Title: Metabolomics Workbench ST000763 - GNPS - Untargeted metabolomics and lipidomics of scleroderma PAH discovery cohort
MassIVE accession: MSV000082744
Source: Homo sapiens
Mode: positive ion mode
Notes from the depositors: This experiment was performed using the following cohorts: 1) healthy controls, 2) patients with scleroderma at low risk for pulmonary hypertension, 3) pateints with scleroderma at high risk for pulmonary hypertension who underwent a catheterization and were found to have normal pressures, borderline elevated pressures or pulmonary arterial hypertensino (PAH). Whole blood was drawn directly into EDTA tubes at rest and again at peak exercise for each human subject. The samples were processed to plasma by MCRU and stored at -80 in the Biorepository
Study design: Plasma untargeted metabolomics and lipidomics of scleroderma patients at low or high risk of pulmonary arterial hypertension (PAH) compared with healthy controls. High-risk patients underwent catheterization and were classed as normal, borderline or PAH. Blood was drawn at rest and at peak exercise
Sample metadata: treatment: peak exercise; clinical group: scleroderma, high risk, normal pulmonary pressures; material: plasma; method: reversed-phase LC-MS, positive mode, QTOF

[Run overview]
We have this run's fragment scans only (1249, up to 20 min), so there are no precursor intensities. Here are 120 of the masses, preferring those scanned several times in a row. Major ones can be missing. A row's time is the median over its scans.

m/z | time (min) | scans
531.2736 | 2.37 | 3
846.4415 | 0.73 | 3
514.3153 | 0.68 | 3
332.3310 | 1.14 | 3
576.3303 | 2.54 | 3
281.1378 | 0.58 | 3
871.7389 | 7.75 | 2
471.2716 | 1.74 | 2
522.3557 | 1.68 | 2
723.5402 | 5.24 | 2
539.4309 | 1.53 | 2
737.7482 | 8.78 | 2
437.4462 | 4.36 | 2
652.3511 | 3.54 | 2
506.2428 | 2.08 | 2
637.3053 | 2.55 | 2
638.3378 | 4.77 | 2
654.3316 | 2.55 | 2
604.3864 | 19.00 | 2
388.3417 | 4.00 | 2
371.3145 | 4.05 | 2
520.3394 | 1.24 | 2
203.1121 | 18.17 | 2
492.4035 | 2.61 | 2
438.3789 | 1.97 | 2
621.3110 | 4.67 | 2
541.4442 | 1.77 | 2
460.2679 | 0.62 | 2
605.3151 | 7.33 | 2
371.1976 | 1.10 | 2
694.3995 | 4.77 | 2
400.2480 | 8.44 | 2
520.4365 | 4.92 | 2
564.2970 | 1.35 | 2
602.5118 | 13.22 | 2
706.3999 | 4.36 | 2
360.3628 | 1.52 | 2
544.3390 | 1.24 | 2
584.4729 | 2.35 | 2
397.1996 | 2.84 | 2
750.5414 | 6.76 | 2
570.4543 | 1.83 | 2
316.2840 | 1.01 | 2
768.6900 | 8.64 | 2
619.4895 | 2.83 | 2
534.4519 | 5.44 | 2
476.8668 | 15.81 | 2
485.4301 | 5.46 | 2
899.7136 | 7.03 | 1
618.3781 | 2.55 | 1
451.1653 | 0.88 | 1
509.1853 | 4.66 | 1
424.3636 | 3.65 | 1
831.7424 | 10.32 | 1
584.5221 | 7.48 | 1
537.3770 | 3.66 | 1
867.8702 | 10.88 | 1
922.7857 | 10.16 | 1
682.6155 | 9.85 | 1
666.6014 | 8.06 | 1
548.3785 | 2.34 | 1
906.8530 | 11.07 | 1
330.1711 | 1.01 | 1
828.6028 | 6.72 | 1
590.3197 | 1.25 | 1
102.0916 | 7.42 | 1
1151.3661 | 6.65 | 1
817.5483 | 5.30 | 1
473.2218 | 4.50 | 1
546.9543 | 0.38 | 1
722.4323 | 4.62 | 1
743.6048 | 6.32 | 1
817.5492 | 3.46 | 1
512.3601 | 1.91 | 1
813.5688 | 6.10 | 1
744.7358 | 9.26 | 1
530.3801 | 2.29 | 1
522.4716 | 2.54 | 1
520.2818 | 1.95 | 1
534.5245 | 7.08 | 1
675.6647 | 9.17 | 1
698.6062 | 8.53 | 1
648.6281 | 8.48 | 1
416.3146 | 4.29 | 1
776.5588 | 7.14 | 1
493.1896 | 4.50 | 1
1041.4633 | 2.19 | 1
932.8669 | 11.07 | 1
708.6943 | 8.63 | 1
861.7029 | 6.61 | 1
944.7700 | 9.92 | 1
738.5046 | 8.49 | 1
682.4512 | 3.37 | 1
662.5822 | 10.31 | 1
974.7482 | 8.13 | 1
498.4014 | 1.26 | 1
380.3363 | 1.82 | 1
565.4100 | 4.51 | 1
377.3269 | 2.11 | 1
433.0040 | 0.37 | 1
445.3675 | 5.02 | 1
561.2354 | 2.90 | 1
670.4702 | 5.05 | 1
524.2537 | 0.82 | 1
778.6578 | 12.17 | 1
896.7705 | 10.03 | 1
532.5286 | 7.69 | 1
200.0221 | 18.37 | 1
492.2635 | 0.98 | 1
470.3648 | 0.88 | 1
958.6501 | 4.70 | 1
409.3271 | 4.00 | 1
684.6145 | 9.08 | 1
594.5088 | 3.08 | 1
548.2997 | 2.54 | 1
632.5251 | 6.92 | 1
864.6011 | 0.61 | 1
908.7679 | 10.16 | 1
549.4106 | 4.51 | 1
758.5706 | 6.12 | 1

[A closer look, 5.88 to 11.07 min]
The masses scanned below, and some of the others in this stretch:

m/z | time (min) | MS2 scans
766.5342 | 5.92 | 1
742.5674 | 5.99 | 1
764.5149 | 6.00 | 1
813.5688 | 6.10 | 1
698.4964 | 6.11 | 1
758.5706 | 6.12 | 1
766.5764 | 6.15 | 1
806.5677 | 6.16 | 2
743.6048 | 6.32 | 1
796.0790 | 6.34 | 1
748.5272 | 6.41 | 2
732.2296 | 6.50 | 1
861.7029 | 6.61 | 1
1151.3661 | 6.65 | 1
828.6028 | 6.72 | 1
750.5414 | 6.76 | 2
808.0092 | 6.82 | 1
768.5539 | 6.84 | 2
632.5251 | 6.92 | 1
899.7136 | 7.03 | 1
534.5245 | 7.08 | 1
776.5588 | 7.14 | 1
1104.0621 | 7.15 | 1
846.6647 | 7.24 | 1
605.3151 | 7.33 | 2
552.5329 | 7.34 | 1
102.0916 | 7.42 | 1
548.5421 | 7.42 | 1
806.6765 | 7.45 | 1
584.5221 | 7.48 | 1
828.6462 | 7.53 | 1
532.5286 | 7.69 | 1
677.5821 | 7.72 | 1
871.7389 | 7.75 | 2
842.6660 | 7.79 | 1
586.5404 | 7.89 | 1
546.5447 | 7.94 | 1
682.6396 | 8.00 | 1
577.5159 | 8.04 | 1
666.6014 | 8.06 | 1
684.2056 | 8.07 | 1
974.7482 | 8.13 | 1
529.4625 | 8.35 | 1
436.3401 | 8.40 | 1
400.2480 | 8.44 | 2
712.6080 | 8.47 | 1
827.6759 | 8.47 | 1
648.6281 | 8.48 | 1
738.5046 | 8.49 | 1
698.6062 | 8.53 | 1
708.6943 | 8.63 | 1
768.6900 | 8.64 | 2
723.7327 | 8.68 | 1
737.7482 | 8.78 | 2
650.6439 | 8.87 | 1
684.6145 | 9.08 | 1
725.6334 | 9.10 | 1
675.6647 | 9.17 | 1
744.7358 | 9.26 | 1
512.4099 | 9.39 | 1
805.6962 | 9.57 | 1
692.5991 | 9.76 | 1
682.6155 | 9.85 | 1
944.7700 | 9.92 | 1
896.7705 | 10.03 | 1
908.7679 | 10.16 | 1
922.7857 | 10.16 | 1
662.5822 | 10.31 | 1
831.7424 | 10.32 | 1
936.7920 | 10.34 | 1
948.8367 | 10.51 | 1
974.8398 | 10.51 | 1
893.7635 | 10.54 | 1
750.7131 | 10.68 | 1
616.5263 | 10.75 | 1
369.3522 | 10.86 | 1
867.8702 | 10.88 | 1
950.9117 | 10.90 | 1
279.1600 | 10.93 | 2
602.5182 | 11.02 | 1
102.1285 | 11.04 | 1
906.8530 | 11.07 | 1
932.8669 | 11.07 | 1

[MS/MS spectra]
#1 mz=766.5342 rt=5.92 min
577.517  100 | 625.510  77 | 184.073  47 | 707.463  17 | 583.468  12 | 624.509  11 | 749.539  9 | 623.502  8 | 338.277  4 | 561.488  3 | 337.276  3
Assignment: Composition C41H78NNaO8P+; not identified further. (p = 0.95). Likely class: Glycerophospholipids.
Peak formulas, by exact mass: 707.463 = C38H69NaO8P+ loss of C3H9N

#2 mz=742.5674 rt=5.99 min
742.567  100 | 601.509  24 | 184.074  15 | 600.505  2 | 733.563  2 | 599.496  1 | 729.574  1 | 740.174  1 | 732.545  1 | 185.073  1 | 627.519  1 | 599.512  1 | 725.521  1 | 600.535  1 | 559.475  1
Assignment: Best ion formula, uncertain: C42H79NO7P+. The selected precursor is its M+2 isotope peak. (p = 0.57)

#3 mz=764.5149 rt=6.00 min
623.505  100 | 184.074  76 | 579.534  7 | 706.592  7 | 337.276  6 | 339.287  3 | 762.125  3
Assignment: Ion C43H75NO8P+, likely [M+H]+ of C43H74NO8P; structure open. (p = 0.95). Likely class: Glycerophospholipids.
Peak formulas, by exact mass: 184.074 = C5H15NO4P+; 337.276 = C21H37O3+; 579.534 = C37H71O4+; 623.505 = C41H67O4+

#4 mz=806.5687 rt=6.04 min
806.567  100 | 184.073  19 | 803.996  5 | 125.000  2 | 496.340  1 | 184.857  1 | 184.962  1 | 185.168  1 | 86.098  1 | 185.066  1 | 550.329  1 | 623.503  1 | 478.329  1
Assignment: Fragments are those of a phosphatidylcholine. Mass fits PC 38:6, C46H80NO8P, as [M+H]+. Sum composition; the individual chains are not resolved.
Peak formulas, by exact mass: 125.000 = C2H6O4P+; 184.073 = C5H15NO4P+; 806.567 = C46H81NO8P+ precursor

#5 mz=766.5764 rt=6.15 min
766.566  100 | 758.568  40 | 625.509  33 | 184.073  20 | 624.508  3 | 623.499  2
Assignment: [M+H]+ of PC O-36:5, C44H80NO7P (rule-based lipid annotation).
Peak formulas, by exact mass: 184.073 = C5H15NO4P+; 766.566 = C44H81NO7P+ precursor

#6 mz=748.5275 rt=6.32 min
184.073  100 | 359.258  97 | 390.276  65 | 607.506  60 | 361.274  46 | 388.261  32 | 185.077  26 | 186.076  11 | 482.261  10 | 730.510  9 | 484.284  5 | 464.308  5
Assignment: Composition C43H75NO7P+; not identified further. (p = 1.00). Likely class: Glycerophospholipids.
Peak formulas, by exact mass: 184.073 = C5H15NO4P+; 359.258 = C23H35O3+; 361.274 = C23H37O3+; 390.276 = C20H41NO4P+; 484.284 = C25H43NO6P+

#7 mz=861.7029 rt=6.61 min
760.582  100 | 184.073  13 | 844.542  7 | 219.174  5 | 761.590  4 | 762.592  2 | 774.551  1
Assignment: Tentatively the lipid PC 40:2 (C48H92NO8P, [M+NH4]+). The selected precursor is its M+2 isotope peak. (p = 0.55)

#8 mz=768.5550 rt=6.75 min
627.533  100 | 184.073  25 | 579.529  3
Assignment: Composition C43H79NO8P+; not identified further. (p = 0.93).
Peak formulas, by exact mass: 184.073 = C5H15NO4P+; 627.533 = C41H71O4+

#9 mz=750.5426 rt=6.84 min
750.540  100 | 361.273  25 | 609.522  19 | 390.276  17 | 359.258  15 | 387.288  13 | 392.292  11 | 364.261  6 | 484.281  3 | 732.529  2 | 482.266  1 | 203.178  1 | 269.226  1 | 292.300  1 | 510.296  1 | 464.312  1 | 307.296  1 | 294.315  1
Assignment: [M+H]+ of PE O-38:6, C43H76NO7P. (p = 0.97).
Peak formulas, by exact mass: 203.178 = C15H23+; 359.258 = C23H35O3+; 361.273 = C23H37O3+; 364.261 = C18H39NO4P+; 387.288 = C25H39O3+; 390.276 = C20H41NO4P+; 392.292 = C20H43NO4P+; 482.266 = C25H41NO6P+; 484.281 = C25H43NO6P+; 732.529 = C43H75NO6P+ loss of H2O; 750.540 = C43H77NO7P+ precursor

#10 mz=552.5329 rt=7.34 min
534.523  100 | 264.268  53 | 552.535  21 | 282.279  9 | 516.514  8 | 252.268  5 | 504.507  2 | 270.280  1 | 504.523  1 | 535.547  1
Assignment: ceramide; Cer 18:1;O2/17:0; C35H69NO3; [M+H]+.
Peak formulas, by exact mass: 252.268 = C17H34N+; 264.268 = C18H34N+; 282.279 = C18H36NO+; 516.514 = C35H66NO+ loss of 2 H2O; 534.523 = C35H68NO2+ loss of H2O; 552.535 = C35H70NO3+ precursor

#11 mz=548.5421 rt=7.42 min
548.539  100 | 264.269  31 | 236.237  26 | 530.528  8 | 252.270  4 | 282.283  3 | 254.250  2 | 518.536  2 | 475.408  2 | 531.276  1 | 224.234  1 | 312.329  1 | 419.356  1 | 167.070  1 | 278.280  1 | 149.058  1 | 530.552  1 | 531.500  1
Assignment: Lipid: Cer 36:1;O2 (C36H71NO3, [M+H-H2O]+).
Peak formulas, by exact mass: 236.237 = C16H30N+; 252.270 = C17H34N+; 264.269 = C18H34N+; 530.528 = C36H68NO+ loss of H2O; 548.539 = C36H70NO2+ precursor

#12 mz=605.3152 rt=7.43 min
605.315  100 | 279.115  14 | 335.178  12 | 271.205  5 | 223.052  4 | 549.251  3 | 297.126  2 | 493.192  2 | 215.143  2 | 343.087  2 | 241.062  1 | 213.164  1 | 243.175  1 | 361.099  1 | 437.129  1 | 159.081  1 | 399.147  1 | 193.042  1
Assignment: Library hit: Bis (2,4-di-tert-butylphenyl) pentaerythritol diphosphite; C33H50O6P2; [M+H]+; CC(C)(C)c1ccc(OP2OCC3(CO2)COP(Oc2ccc(C(C)(C)C)cc2C(C)(C)C)OC3)c(C(C)(C)C)c1.
Peak formulas, by exact mass: 159.081 = C11H11O+; 213.164 = C16H21+; 215.143 = C15H19O+; 223.052 = C11H12O3P+; 243.175 = C17H23O+; 271.205 = C19H27O+; 335.178 = C19H28O3P+; 605.315 = C33H51O6P2+ precursor

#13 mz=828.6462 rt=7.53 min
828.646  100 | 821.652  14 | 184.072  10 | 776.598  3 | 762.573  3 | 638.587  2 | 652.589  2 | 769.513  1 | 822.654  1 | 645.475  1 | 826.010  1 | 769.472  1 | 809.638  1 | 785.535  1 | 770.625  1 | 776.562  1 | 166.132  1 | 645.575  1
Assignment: The ion is best explained as C47H91NO8P+.
Peak formulas, by exact mass: 652.589 = C40H78NO5+; 776.598 = C46H83NO6P+; 828.646 = C47H91NO8P+ precursor

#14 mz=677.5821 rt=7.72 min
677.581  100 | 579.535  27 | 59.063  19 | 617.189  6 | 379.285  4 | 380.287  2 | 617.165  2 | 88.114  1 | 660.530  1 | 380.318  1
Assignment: Composition C41H77N2O5+; not identified further. This ion alone may not settle the call. (p = 0.95).
Peak formulas, by exact mass: 379.285 = C23H39O4+; 579.535 = C37H71O4+ loss of C4H6N2O; 677.581 = C41H77N2O5+ precursor

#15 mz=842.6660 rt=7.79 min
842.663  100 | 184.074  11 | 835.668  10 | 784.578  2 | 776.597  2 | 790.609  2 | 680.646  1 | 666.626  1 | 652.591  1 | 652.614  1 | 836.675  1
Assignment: [M+H]+ of PC 40:2, C48H92NO8P (rule-based lipid annotation).
Peak formulas, by exact mass: 184.074 = C5H15NO4P+; 776.597 = C46H83NO6P+; 790.609 = C47H85NO6P+; 842.663 = C48H93NO8P+ precursor

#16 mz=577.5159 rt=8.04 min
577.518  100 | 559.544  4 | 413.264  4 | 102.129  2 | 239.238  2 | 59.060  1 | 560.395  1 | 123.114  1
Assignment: Fragments with one fitting formula: 102.129 C6H16N+, 59.060 C2H7N2+.

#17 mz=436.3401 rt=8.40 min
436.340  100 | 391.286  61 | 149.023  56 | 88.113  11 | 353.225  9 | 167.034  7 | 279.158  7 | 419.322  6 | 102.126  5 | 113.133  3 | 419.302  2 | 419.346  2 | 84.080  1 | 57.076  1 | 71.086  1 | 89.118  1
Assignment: Ion C26H46NO4+, likely [M+NH4]+ of C26H42O4; structure open. (p = 0.93). Likely class: Benzene and substituted derivatives.
Peak formulas, by exact mass: 113.133 = C8H17+; 149.023 = C8H5O3+; 167.034 = C8H7O4+; 279.158 = C16H23O4+; 391.286 = C24H39O4+ loss of C2H7N; 436.340 = C26H46NO4+ precursor

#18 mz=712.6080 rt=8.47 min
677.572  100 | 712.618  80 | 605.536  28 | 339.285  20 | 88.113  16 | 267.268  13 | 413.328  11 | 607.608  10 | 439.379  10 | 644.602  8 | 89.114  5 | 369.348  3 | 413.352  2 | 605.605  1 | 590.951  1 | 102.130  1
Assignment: Best ion formula, uncertain: C42H82NO7+.
Peak formulas, by exact mass: 267.268 = C18H35O+; 413.328 = C24H45O5+; 439.379 = C27H51O4+; 605.536 = C35H73O7+; 677.572 = C42H77O6+ loss of H2O + NH3

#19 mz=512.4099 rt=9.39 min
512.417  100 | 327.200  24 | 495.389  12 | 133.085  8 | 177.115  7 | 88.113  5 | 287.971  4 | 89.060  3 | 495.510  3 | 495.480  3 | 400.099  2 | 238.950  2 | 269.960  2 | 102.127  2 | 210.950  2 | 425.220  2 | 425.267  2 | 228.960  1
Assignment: Fragments with one fitting formula: 102.127 C6H16N+, 89.060 C4H9O2+, 88.113 C5H14N+.

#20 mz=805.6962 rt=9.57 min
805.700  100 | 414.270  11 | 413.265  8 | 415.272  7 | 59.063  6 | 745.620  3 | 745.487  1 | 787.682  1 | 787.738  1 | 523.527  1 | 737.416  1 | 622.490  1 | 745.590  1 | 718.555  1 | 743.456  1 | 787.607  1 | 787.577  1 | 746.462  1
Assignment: Precursor loses H2O to 787.682.

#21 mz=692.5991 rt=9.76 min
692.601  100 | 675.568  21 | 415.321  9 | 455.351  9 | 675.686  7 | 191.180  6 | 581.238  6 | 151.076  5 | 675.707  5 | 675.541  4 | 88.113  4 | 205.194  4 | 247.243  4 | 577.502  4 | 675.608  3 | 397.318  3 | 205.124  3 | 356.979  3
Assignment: Ion C46H78NO3+, likely [M+NH4]+ of C46H74O3; structure open. This scan alone may not settle the call. (p = 0.84).
Peak formulas, by exact mass: 151.076 = C9H11O2+; 191.180 = C14H23+; 205.124 = C13H17O2+; 205.194 = C15H25+; 247.243 = C18H31+; 415.321 = C27H43O3+; 455.351 = C30H47O3+; 577.502 = C40H65O2+; 675.568 = C46H75O3+ loss of NH3; 692.601 = C46H78NO3+ precursor
Candidates for C46H74O3 [M+NH4]+, with the chance of each: CCCCCCCCC=CCCCCCCCC(=O)Oc1cc2c(c(C)c1C)OC(C)(CCC=C(C)CCC=C(C)CCC=C(C)C)CC2 (in silico) (0.14); CCCCCCCCC=CCCCCCCCC(=O)Oc1cc(C)c2c(c1C)CCC(C)(CCC=C(C)CCC=C(C)CCC=C(C)C)O2 (in silico) (0.03); something else (0.83)

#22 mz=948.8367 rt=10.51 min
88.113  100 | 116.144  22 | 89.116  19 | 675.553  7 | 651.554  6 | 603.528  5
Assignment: Fragments with one fitting formula: 116.144 C7H18N+, 88.113 C5H14N+.

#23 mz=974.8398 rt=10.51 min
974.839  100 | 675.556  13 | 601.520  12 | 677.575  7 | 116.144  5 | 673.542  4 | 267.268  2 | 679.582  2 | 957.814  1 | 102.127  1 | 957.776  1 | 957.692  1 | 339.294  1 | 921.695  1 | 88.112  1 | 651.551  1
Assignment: Best ion formula, uncertain: C58H113NNaO8+. This ion alone may not settle the call. (p = 0.53).
Peak formulas, by exact mass: 88.112 = C5H14N+; 102.127 = C6H16N+; 116.144 = C7H18N+; 267.268 = C18H35O+; 601.520 = C37H70NaO4+; 673.542 = C40H74NaO6+; 675.556 = C40H76NaO6+; 677.575 = C42H77O6+; 957.814 = C58H110NaO8+ loss of NH3; 974.839 = C58H113NNaO8+ precursor

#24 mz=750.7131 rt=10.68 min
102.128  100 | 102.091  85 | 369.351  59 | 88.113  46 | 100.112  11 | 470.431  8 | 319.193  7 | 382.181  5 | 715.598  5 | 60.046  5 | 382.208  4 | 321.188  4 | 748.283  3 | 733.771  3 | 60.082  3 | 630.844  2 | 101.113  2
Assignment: Composition C51H92NO2+; not identified further. (p = 0.95). Likely class: Steroids and steroid derivatives.
Peak formulas, by exact mass: 369.351 = C27H45+

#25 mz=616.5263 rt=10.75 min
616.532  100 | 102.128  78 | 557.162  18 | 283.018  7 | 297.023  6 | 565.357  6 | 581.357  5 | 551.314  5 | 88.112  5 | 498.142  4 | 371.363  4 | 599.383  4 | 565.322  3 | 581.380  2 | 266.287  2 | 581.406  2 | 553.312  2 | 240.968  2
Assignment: Fragments with one fitting formula: 102.128 C6H16N+, 88.112 C5H14N+.

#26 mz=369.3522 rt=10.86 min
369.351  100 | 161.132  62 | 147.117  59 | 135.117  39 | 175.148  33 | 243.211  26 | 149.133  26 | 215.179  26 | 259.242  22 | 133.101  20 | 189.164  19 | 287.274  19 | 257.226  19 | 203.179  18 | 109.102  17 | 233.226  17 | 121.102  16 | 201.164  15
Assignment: Composition C27H45+; not identified further. (p = 1.00). Likely class: Steroids and steroid derivatives.
Peak formulas, by exact mass: 109.102 = C8H13+; 121.102 = C9H13+; 133.101 = C10H13+; 135.117 = C10H15+; 147.117 = C11H15+; 149.133 = C11H17+; 161.132 = C12H17+; 175.148 = C13H19+; 189.164 = C14H21+; 201.164 = C15H21+; 203.179 = C15H23+; 215.179 = C16H23+; 233.226 = C17H29+; 243.211 = C18H27+; 257.226 = C19H29+; 259.242 = C19H31+; 287.274 = C21H35+ loss of C6H10; 369.351 = C27H45+ precursor

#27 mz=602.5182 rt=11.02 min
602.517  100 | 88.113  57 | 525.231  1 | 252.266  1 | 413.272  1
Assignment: Best ion formula, uncertain: C38H68NO4+. This scan alone may not settle the call. (p = 0.57).
Peak formulas, by exact mass: 88.113 = C5H14N+; 602.517 = C38H68NO4+ precursor

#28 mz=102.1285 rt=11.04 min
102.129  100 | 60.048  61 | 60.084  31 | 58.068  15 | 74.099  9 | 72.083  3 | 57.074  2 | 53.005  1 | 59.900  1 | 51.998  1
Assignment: Best ion formula, uncertain: C6H16N+. Possibly formed in the source. Much of the strong signal is not assigned to this ion.

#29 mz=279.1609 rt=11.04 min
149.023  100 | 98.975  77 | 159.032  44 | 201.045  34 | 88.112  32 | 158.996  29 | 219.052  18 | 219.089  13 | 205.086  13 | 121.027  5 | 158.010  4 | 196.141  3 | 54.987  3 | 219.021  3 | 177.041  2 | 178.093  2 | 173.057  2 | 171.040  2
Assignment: Reads as calcium adduct ion (CaC10H27N2O4+). (p = 0.73)

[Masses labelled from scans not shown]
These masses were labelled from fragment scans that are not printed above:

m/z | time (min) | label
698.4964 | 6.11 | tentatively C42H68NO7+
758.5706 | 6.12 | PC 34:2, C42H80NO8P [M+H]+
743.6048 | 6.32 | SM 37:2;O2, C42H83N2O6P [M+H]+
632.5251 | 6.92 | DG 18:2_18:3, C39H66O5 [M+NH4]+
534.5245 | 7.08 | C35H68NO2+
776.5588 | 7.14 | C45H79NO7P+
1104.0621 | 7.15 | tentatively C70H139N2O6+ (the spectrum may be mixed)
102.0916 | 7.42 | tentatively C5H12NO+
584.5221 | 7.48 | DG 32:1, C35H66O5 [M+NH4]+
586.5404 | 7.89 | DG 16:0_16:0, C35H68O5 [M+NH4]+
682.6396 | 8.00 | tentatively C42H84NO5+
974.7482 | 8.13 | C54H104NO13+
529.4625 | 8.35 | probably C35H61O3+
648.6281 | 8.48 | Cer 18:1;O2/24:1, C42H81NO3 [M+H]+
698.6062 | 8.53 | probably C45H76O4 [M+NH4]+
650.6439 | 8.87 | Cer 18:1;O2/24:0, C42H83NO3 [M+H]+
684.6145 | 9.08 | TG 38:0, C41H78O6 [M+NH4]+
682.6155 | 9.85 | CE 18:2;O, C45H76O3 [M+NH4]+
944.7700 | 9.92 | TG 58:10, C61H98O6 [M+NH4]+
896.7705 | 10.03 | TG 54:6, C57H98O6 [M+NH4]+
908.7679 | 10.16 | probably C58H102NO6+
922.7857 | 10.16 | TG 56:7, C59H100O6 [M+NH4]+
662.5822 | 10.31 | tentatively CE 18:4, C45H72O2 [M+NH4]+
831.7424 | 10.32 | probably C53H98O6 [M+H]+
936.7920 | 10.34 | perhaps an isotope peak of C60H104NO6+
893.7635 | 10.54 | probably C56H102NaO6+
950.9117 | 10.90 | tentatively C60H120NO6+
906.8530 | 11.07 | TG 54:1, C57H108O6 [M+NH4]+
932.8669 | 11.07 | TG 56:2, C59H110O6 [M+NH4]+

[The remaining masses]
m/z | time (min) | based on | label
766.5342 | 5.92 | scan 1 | C41H78NNaO8P+
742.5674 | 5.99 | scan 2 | perhaps an isotope peak of C42H79NO7P+
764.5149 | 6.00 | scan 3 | probably C43H74NO8P [M+H]+
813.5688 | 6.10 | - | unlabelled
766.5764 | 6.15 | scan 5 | PC O-36:5, C44H80NO7P [M+H]+
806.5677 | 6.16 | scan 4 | PC 38:6, C46H80NO8P [M+H]+
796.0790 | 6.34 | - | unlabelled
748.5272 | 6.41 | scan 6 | C43H75NO7P+
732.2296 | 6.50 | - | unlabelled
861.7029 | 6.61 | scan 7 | perhaps an isotope peak of C48H96N2O8P+
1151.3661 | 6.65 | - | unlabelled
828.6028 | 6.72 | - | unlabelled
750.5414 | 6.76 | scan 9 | PE O-38:6, C43H76NO7P [M+H]+
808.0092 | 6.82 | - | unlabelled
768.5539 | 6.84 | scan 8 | C43H79NO8P+
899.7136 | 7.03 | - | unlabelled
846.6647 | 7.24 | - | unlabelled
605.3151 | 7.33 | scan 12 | putatively Bis (2,4-di-tert-butylphenyl) pentaerythritol diphosphite, C33H50O6P2 [M+H]+, usually a lab contaminant
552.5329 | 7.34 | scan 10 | Cer 18:1;O2/17:0, C35H69NO3 [M+H]+
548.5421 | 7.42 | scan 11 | Cer 36:1;O2, C36H71NO3 [M+H-H2O]+
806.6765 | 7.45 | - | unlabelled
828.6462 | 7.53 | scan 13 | C47H91NO8P+
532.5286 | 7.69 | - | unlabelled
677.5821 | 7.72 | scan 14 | probably C41H77N2O5+
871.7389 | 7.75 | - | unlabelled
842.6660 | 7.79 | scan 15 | PC 40:2, C48H92NO8P [M+H]+
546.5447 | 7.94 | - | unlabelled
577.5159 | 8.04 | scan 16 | unlabelled
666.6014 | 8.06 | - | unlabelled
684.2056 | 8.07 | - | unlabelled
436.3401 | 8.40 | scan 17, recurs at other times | probably C26H42O4 [M+NH4]+ (perhaps background, or a peak's tail)
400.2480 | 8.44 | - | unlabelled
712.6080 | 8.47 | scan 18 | tentatively C42H82NO7+
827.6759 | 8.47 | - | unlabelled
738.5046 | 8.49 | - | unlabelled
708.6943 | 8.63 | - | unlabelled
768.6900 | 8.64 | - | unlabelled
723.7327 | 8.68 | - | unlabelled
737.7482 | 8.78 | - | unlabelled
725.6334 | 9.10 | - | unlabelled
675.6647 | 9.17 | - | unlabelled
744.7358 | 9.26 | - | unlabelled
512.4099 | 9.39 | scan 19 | unlabelled
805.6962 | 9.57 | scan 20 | unlabelled
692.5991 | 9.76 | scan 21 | probably C46H74O3 [M+NH4]+
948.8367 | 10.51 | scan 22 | unlabelled
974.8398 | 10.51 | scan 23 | tentatively C58H113NNaO8+
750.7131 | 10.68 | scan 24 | C51H92NO2+
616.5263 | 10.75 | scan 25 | unlabelled
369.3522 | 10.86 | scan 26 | C27H45+
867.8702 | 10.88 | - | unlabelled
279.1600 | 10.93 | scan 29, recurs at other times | probably a calcium adduct ion (perhaps background, or a peak's tail)
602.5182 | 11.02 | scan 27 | tentatively C38H68NO4+
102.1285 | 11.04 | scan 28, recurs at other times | tentatively C6H16N+ (the spectrum may be mixed) (perhaps background, or a peak's tail)